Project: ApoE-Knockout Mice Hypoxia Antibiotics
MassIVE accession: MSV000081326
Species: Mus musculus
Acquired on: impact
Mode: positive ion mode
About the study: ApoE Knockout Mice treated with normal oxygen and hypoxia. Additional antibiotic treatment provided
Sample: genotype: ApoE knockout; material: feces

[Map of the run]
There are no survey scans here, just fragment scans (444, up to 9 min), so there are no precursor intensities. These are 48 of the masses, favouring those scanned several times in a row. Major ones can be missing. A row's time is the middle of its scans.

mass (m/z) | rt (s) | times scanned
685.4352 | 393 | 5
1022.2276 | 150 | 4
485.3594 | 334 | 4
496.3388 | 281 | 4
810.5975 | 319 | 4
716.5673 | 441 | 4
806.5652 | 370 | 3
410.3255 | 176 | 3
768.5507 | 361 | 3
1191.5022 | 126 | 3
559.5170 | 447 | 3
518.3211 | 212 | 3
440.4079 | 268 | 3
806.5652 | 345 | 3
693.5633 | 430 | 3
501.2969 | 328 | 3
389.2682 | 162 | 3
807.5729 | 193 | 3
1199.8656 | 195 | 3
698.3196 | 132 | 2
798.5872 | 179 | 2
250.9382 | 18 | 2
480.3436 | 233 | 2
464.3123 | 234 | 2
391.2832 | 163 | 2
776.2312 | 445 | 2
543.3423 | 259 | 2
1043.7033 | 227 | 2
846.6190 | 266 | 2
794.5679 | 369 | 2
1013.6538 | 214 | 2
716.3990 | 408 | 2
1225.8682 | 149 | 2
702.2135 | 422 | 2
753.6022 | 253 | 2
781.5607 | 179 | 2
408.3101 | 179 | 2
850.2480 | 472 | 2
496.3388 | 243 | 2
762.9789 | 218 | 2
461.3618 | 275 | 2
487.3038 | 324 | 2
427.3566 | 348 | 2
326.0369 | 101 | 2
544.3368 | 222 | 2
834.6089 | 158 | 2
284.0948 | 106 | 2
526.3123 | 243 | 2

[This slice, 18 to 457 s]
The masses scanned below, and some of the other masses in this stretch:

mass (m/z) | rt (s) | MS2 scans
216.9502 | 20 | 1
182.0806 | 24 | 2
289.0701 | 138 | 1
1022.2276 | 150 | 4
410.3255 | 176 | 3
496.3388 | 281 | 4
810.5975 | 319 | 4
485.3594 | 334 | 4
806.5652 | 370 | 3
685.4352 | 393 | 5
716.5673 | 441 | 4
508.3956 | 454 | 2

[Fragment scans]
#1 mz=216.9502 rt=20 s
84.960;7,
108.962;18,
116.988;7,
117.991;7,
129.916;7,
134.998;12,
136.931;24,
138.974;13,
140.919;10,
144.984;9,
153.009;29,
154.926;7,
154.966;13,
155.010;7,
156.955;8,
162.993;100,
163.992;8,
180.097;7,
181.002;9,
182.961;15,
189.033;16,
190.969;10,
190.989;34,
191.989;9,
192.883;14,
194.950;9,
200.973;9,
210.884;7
Best ion formula, uncertain: C5H3ClNaO6+. Another ion of the same compound would help confirm this. Much of the strong signal is not assigned to this ion.

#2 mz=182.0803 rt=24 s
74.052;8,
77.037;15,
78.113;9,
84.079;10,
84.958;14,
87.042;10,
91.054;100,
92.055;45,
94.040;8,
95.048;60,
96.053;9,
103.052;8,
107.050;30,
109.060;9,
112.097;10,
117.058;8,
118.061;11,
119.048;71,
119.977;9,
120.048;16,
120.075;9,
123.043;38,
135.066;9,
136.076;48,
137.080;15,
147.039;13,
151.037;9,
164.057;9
Likely Tyrosine, NC(Cc1ccc(O)cc1)C(=O)O (C9H11NO3, [M+H]+). Confidence 0.84. Likely class: Carboxylic acids and derivatives. This scan alone may not settle the call.
Ranked candidates for C9H11NO3 [M+H]+:
- Tyrosine, NC(Cc1ccc(O)cc1)C(=O)O: 0.84
- something else: 0.16
Annotated peaks:
- m/z 136.076 C8H10NO+ tyrosine immonium
- m/z 123.043 C7H7O2+
- m/z 119.048 C8H7O+
- m/z 95.048 C6H7O+
- m/z 91.054 C7H7+ benzyl/tropylium

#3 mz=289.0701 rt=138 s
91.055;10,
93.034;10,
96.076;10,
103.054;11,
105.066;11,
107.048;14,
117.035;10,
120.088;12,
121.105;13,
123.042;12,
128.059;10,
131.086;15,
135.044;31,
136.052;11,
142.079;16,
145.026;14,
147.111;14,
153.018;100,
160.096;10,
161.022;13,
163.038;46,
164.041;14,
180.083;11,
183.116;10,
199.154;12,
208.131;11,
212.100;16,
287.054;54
The ion is C15H13O6+.

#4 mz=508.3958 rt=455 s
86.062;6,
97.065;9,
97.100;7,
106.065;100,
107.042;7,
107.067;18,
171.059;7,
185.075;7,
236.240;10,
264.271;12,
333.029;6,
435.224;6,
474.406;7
Fragments with one fitting formula: 106.065 C7H8N+, 97.100 C7H13+, 97.065 C6H9O+.

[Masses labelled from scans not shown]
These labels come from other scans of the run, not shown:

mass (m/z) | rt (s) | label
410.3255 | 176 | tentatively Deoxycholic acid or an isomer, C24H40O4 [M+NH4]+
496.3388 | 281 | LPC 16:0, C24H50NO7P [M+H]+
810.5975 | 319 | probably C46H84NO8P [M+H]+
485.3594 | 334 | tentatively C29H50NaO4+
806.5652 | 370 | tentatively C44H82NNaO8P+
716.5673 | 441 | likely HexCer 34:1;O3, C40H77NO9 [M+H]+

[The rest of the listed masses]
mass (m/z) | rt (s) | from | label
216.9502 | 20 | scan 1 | tentatively C5H3ClNaO6+ (the spectrum may be mixed)
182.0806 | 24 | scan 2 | likely Tyrosine, C9H11NO3 [M+H]+
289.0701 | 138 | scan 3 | probably C15H13O6+
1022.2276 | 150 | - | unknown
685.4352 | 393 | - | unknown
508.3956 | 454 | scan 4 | unknown